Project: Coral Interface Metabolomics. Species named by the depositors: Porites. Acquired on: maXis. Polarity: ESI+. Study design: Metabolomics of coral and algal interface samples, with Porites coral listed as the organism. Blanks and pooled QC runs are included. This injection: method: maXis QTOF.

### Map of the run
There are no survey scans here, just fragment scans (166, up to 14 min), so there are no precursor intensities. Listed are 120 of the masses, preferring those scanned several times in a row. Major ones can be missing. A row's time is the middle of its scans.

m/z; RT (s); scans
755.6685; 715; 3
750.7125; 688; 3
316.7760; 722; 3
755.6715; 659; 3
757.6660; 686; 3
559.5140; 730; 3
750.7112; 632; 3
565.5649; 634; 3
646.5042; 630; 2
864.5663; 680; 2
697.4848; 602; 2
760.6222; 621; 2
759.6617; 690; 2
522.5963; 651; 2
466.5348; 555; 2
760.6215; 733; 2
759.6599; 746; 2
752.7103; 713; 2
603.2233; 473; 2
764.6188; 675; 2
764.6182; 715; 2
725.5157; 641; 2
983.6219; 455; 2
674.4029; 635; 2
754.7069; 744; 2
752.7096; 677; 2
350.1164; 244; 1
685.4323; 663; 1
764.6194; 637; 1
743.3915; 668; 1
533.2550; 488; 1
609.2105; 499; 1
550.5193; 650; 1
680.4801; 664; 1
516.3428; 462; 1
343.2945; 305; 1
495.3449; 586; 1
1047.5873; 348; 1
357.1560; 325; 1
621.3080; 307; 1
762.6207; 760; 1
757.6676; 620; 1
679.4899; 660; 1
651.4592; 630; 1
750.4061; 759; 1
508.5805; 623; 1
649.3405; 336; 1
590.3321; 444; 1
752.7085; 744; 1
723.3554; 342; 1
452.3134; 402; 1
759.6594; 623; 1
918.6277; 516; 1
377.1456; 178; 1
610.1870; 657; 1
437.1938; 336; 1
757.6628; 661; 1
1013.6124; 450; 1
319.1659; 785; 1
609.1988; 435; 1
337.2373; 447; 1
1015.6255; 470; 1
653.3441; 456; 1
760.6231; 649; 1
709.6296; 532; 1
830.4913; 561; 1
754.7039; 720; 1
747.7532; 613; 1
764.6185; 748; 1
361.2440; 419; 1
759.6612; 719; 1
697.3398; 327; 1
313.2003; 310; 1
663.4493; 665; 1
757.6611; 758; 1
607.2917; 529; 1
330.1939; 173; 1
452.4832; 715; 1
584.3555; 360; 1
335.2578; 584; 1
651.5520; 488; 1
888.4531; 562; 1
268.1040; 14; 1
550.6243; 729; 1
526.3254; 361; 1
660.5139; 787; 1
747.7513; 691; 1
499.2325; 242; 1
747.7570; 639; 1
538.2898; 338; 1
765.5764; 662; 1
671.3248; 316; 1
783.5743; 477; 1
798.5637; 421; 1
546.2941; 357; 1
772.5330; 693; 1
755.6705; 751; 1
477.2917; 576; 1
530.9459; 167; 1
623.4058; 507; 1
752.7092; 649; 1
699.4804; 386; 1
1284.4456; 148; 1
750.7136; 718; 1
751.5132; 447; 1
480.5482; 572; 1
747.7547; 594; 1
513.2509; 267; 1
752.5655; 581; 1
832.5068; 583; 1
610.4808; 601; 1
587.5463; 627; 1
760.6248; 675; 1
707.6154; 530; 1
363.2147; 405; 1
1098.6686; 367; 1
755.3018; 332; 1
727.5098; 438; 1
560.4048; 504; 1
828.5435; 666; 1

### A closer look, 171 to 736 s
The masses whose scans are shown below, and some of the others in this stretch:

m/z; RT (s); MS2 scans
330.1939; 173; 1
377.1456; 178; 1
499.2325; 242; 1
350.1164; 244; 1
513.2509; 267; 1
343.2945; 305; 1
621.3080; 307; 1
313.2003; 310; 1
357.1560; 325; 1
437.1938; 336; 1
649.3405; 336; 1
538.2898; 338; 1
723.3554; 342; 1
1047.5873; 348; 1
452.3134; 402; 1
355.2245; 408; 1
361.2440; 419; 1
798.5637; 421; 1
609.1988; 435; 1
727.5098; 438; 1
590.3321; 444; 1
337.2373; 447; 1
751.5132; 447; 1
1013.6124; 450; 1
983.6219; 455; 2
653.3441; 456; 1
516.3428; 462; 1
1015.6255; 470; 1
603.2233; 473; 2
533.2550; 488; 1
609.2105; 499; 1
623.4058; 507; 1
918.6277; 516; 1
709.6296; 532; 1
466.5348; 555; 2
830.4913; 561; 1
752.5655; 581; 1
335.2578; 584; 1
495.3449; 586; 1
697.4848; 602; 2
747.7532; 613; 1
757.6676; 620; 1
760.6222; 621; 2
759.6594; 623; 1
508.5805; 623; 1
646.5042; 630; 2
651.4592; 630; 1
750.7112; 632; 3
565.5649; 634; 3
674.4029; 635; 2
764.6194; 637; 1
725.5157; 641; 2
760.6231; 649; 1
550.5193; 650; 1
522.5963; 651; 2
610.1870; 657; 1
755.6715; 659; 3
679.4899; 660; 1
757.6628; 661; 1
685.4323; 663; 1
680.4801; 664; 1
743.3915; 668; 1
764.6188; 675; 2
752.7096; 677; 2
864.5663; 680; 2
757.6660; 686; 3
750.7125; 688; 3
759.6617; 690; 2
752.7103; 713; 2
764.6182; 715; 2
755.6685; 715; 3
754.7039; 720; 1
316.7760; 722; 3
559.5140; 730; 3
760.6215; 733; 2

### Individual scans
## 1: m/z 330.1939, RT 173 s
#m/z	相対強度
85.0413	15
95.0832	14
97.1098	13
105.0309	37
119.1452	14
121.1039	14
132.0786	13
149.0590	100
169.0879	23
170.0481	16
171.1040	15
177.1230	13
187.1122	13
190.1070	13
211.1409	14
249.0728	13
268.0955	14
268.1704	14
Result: Unknown.

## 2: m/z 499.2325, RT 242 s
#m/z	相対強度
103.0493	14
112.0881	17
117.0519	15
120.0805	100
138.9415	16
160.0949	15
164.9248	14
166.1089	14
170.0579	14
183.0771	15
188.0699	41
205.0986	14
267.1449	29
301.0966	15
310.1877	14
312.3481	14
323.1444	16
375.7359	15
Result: Tentative composition C29H31N4O4+.
Peak formulas, by exact mass:
- 103.0493 C3H7N2O2+
- 120.0805 C8H10N+
- 183.0771 C8H11N2O3+
- 188.0699 C11H10NO2+
- 267.1449 C12H19N4O3+
- 301.0966 C19H13N2O2+
- 323.1444 C24H19O+
Possible structures for C29H30N4O4 [M+H]+ (probability):
- NC(Cc1ccccc1)C(=O)NC(Cc1ccccc1)NC(=O)C(Cc1c[nH]c2ccccc12)C(=O)O: 20%
- NC(Cc1ccccc1)C(=O)NC(Cc1ccccc1)C(=O)NC(Cc1c[nH]c2ccccc12)C(=O)O: 15%
- not listed: 65%

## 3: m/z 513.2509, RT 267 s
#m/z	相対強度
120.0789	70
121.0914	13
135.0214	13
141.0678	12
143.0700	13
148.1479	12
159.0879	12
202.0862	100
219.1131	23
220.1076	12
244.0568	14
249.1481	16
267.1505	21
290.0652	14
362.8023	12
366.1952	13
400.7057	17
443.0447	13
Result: Unassigned.

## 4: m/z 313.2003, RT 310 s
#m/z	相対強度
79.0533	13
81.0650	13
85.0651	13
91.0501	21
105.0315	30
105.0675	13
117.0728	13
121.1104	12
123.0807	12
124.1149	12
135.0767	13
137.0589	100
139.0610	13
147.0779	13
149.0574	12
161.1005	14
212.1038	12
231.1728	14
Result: Tentative composition C17H29O5+. Much of the strong signal is not assigned to this ion.

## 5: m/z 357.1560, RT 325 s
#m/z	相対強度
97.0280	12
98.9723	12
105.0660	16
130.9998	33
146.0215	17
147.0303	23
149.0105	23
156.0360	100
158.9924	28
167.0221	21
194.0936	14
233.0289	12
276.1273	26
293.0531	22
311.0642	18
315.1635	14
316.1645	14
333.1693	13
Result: Low-mass fragments fit 105.0660 C3H9N2O2+.

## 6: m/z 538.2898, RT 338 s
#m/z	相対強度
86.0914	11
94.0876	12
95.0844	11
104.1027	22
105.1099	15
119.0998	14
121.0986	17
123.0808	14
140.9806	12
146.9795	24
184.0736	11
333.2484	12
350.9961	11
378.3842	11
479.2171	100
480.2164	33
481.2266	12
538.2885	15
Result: A weak lead: LPC 18:4, C26H46NO7P, [M+Na]+.

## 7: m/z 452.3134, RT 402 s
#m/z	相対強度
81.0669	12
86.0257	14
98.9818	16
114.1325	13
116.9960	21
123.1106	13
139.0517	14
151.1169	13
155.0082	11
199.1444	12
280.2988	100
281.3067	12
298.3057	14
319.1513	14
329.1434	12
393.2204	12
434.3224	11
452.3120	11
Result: Tentative composition C22H47NO6P+.

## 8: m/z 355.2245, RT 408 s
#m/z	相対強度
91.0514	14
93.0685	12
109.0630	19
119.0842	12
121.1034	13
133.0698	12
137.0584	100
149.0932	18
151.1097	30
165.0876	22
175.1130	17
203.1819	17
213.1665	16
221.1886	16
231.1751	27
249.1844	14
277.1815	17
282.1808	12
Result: Tentative composition C21H32NaO3+.

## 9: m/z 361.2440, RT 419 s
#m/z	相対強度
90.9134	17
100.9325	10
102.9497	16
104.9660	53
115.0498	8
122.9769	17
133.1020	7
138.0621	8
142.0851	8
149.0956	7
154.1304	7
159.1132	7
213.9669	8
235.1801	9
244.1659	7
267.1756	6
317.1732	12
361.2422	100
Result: Low-mass fragments fit 133.1020 C10H13+, 115.0498 C4H7N2O2+.

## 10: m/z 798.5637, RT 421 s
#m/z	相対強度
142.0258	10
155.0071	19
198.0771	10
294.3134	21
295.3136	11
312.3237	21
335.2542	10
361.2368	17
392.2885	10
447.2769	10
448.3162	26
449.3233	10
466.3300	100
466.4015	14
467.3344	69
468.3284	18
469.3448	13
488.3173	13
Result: A weak lead: PS 38:2, C44H82NO10P, [M+H-H2O]+.
Peak formulas, by exact mass:
- 142.0258 C2H9NO4P+
- 198.0771 C9H12NO4+
- 361.2368 C22H33O4+
- 448.3162 C27H44O5+•
- 466.3300 C23H49NO6P+
- 466.4015 C25H57NO4P+
- 467.3344 C27H47O6+
- 469.3448 C27H50O4P+

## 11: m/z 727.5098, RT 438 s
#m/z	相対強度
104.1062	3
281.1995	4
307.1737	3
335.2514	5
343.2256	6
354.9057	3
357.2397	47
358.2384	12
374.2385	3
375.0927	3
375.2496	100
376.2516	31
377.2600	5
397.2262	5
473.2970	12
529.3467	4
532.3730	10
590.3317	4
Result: Formula candidates: C39H71N2O10+ 0.12.

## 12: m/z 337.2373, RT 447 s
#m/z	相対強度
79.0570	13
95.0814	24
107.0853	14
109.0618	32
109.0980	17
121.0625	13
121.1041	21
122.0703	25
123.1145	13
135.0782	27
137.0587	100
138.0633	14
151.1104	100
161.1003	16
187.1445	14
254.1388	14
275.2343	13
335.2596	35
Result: Composition C20H33O4+; not identified further. Much of the strong signal is not assigned to this ion.

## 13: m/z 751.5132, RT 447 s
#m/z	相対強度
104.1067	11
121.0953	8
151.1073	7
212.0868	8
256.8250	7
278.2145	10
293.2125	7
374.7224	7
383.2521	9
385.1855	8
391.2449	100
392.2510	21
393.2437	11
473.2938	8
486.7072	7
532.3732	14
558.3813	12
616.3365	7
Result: Low-mass fragments fit 151.1073 C5H15N2O3+, 104.1067 C5H14NO+.

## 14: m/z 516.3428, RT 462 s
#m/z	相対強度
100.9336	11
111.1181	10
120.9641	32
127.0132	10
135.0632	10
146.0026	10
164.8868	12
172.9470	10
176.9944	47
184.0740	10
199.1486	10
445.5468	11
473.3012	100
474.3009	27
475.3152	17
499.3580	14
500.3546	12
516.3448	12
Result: Tentative composition C25H52NNaO6P+.

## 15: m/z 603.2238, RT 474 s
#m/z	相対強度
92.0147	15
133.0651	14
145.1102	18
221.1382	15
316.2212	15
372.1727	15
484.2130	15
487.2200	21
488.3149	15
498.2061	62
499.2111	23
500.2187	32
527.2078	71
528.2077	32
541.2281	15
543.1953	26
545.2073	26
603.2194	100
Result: Unknown.

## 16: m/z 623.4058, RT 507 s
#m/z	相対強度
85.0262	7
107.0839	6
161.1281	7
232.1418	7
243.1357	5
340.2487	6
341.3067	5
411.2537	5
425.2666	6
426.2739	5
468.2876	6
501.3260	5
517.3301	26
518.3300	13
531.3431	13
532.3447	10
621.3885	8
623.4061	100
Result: Mass differences fit C3H9NO2 to 532.3447.

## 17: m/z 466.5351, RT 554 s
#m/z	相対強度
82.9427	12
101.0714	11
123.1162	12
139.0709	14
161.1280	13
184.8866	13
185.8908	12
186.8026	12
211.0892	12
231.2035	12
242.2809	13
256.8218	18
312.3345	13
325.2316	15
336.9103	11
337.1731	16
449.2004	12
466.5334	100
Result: Tentative composition C32H68N+. This scan alone may not settle the call. Much of the strong signal is not assigned to this ion.

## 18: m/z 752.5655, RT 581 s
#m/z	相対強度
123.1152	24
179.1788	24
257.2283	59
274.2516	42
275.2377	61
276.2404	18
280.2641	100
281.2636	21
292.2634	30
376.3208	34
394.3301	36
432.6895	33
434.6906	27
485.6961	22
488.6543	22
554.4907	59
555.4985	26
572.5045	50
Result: Likely the lipid HexCer 37:4;O3 (C43H77NO9, [M+H]+).
Peak formulas, by exact mass:
- 179.1788 C13H23+
- 274.2516 C19H32N+
- 275.2377 C19H31O+
- 280.2641 C18H34NO+
- 292.2634 C19H34NO+
- 376.3208 C24H42NO2+
- 394.3301 C24H44NO3+
- 555.4985 C34H67O5+
- 572.5045 C37H66NO3+

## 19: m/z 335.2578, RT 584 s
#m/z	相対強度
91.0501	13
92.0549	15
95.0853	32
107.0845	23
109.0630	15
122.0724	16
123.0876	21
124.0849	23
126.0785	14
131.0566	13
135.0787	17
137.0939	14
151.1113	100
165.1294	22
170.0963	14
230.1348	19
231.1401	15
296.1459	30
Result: Tentative composition C21H35O3+. Much of the strong signal is not assigned to this ion.

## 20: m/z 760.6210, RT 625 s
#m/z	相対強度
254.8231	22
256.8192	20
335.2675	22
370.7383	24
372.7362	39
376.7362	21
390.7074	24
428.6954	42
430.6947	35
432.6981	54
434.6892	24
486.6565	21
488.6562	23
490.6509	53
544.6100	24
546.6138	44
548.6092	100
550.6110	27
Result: Tentative composition C43H87NO7P+. Much of the strong signal is not assigned to this ion.

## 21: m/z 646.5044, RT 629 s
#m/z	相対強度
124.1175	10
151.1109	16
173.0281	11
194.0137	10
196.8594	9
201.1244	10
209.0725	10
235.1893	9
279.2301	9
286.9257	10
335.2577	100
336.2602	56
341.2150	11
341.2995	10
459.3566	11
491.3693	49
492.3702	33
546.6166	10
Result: Tentative composition C39H68NO6+.
Peak formulas, by exact mass:
- 151.1109 C10H15O+
- 235.1893 C12H27O4+
- 335.2577 C21H35O3+
- 341.2150 C25H27N+•
- 492.3702 C29H50NO5+

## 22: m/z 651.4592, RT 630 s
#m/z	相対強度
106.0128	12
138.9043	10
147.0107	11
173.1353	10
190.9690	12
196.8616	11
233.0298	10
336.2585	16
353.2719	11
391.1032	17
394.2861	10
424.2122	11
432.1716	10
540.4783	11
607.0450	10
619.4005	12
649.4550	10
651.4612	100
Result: Tentative composition C39H64NaO6+. Another ion of the same compound would help confirm this. Much of the strong signal is not assigned to this ion.

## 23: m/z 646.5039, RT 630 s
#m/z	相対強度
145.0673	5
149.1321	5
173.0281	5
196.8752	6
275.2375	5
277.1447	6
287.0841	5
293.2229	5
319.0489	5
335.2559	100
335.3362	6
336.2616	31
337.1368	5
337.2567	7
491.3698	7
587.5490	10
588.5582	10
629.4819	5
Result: Tentative composition C39H68NO6+.

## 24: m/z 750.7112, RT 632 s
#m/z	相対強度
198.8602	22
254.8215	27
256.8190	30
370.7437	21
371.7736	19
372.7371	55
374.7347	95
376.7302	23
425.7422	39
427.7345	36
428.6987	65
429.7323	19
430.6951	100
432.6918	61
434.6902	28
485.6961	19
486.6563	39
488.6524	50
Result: Tentative composition C51H92NO2+. Much of the strong signal is not assigned to this ion.

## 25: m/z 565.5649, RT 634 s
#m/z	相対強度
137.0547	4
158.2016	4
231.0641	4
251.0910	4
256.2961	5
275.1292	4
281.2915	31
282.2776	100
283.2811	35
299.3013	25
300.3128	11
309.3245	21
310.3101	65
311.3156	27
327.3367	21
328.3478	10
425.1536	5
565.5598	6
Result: Composition C36H73N2O2+; not identified further. This scan alone may not settle the call.

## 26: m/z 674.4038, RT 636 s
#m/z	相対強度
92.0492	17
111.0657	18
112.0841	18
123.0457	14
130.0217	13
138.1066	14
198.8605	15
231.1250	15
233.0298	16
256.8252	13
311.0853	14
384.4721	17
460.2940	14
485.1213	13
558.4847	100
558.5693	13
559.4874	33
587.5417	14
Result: Low-mass fragments fit 111.0657 C4H7N4+, 92.0492 C6H6N+.

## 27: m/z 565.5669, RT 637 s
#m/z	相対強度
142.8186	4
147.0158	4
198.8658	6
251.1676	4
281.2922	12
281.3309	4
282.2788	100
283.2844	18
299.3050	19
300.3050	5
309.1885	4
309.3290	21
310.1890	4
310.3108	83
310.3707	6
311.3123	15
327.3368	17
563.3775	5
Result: [M+H]+ of C36H72N2O2; probably N-[2-(hexadecanoylamino)ethyl]octadecanamide, CCCCCCCCCCCCCCCCCC(=O)NCCNC(=O)CCCCCCCCCCCCCCC or a near isomer. Class: Fatty Acyls. This scan alone may not settle the call.
Peak formulas, by exact mass:
- 282.2788 C18H36NO+
- 299.3050 C18H39N2O+
- 310.3108 C20H40NO+
- 327.3368 C20H43N2O+

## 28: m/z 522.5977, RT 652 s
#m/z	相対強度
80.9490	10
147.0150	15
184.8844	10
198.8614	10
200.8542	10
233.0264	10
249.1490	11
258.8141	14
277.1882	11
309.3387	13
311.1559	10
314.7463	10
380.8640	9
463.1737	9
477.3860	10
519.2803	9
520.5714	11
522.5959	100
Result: Tentative composition C36H76N+.

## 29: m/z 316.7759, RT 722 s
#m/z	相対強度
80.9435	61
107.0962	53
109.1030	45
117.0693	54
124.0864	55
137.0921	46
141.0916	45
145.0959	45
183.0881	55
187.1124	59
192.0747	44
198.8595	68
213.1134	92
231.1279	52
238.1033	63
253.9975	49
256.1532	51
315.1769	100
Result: No annotation.

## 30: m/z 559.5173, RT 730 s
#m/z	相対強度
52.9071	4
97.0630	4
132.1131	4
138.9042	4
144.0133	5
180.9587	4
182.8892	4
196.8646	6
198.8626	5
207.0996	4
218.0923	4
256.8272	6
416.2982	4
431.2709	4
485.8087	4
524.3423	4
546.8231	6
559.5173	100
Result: Tentative composition C34H68N2NaO2+. Another ion of the same compound would help confirm this.

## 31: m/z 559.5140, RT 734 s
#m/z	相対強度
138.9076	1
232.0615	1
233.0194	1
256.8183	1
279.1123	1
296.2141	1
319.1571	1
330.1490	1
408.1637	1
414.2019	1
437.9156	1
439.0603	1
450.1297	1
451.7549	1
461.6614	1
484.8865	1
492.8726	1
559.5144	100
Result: Tentative composition C34H68N2NaO2+. Another ion of the same compound would help confirm this.

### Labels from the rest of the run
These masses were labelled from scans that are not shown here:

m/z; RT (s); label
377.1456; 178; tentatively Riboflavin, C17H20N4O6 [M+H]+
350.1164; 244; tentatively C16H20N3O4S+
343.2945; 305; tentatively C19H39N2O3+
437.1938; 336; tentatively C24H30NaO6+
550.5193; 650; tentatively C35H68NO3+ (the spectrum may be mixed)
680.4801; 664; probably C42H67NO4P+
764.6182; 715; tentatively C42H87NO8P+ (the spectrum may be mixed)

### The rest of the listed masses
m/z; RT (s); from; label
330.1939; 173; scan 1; unlabelled
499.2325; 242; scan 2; tentatively C29H31N4O4+
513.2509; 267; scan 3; unlabelled
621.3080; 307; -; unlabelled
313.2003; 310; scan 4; tentatively C17H29O5+ (the spectrum may be mixed)
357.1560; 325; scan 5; unlabelled
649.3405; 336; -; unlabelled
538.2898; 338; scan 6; tentatively LPC 18:4, C26H46NO7P [M+Na]+
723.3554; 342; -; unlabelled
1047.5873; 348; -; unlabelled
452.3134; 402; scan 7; tentatively C22H47NO6P+
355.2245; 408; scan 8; tentatively C21H32NaO3+
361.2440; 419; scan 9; unlabelled
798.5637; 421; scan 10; tentatively PS 38:2, C44H82NO10P [M+H-H2O]+
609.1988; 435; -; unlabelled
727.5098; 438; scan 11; unlabelled
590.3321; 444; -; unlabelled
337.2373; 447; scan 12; probably C20H33O4+ (the spectrum may be mixed)
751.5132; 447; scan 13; unlabelled
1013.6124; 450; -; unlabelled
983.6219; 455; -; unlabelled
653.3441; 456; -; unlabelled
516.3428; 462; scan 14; tentatively C25H52NNaO6P+
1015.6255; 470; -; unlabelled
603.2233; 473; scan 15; unlabelled
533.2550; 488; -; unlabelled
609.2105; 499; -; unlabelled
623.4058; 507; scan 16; unlabelled
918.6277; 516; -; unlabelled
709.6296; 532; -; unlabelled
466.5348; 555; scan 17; tentatively C32H68N+ (the spectrum may be mixed)
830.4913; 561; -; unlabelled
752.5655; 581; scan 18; likely HexCer 37:4;O3, C43H77NO9 [M+H]+
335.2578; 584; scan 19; tentatively C21H35O3+ (the spectrum may be mixed)
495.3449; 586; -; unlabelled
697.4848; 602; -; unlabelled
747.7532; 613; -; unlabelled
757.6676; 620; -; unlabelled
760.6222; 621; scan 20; tentatively C43H87NO7P+ (the spectrum may be mixed)
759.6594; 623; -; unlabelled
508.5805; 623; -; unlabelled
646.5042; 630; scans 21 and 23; tentatively C39H68NO6+
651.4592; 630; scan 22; tentatively C39H64NaO6+ (the spectrum may be mixed)
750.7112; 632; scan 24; tentatively C51H92NO2+ (the spectrum may be mixed)
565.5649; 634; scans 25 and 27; likely N-[2-(hexadecanoylamino)ethyl]octadecanamide or an isomer, C36H72N2O2 [M+H]+, usually a lab contaminant
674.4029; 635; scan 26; unlabelled
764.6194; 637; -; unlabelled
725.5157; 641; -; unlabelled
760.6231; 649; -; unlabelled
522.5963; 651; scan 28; tentatively C36H76N+
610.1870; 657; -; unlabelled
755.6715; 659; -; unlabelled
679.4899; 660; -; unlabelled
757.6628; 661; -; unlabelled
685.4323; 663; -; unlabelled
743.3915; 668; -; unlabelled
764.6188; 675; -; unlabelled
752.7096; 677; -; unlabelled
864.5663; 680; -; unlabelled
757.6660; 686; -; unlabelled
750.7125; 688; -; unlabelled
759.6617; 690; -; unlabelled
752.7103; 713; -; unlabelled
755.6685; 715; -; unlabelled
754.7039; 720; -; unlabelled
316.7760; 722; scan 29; unlabelled
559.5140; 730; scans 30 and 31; tentatively C34H68N2NaO2+
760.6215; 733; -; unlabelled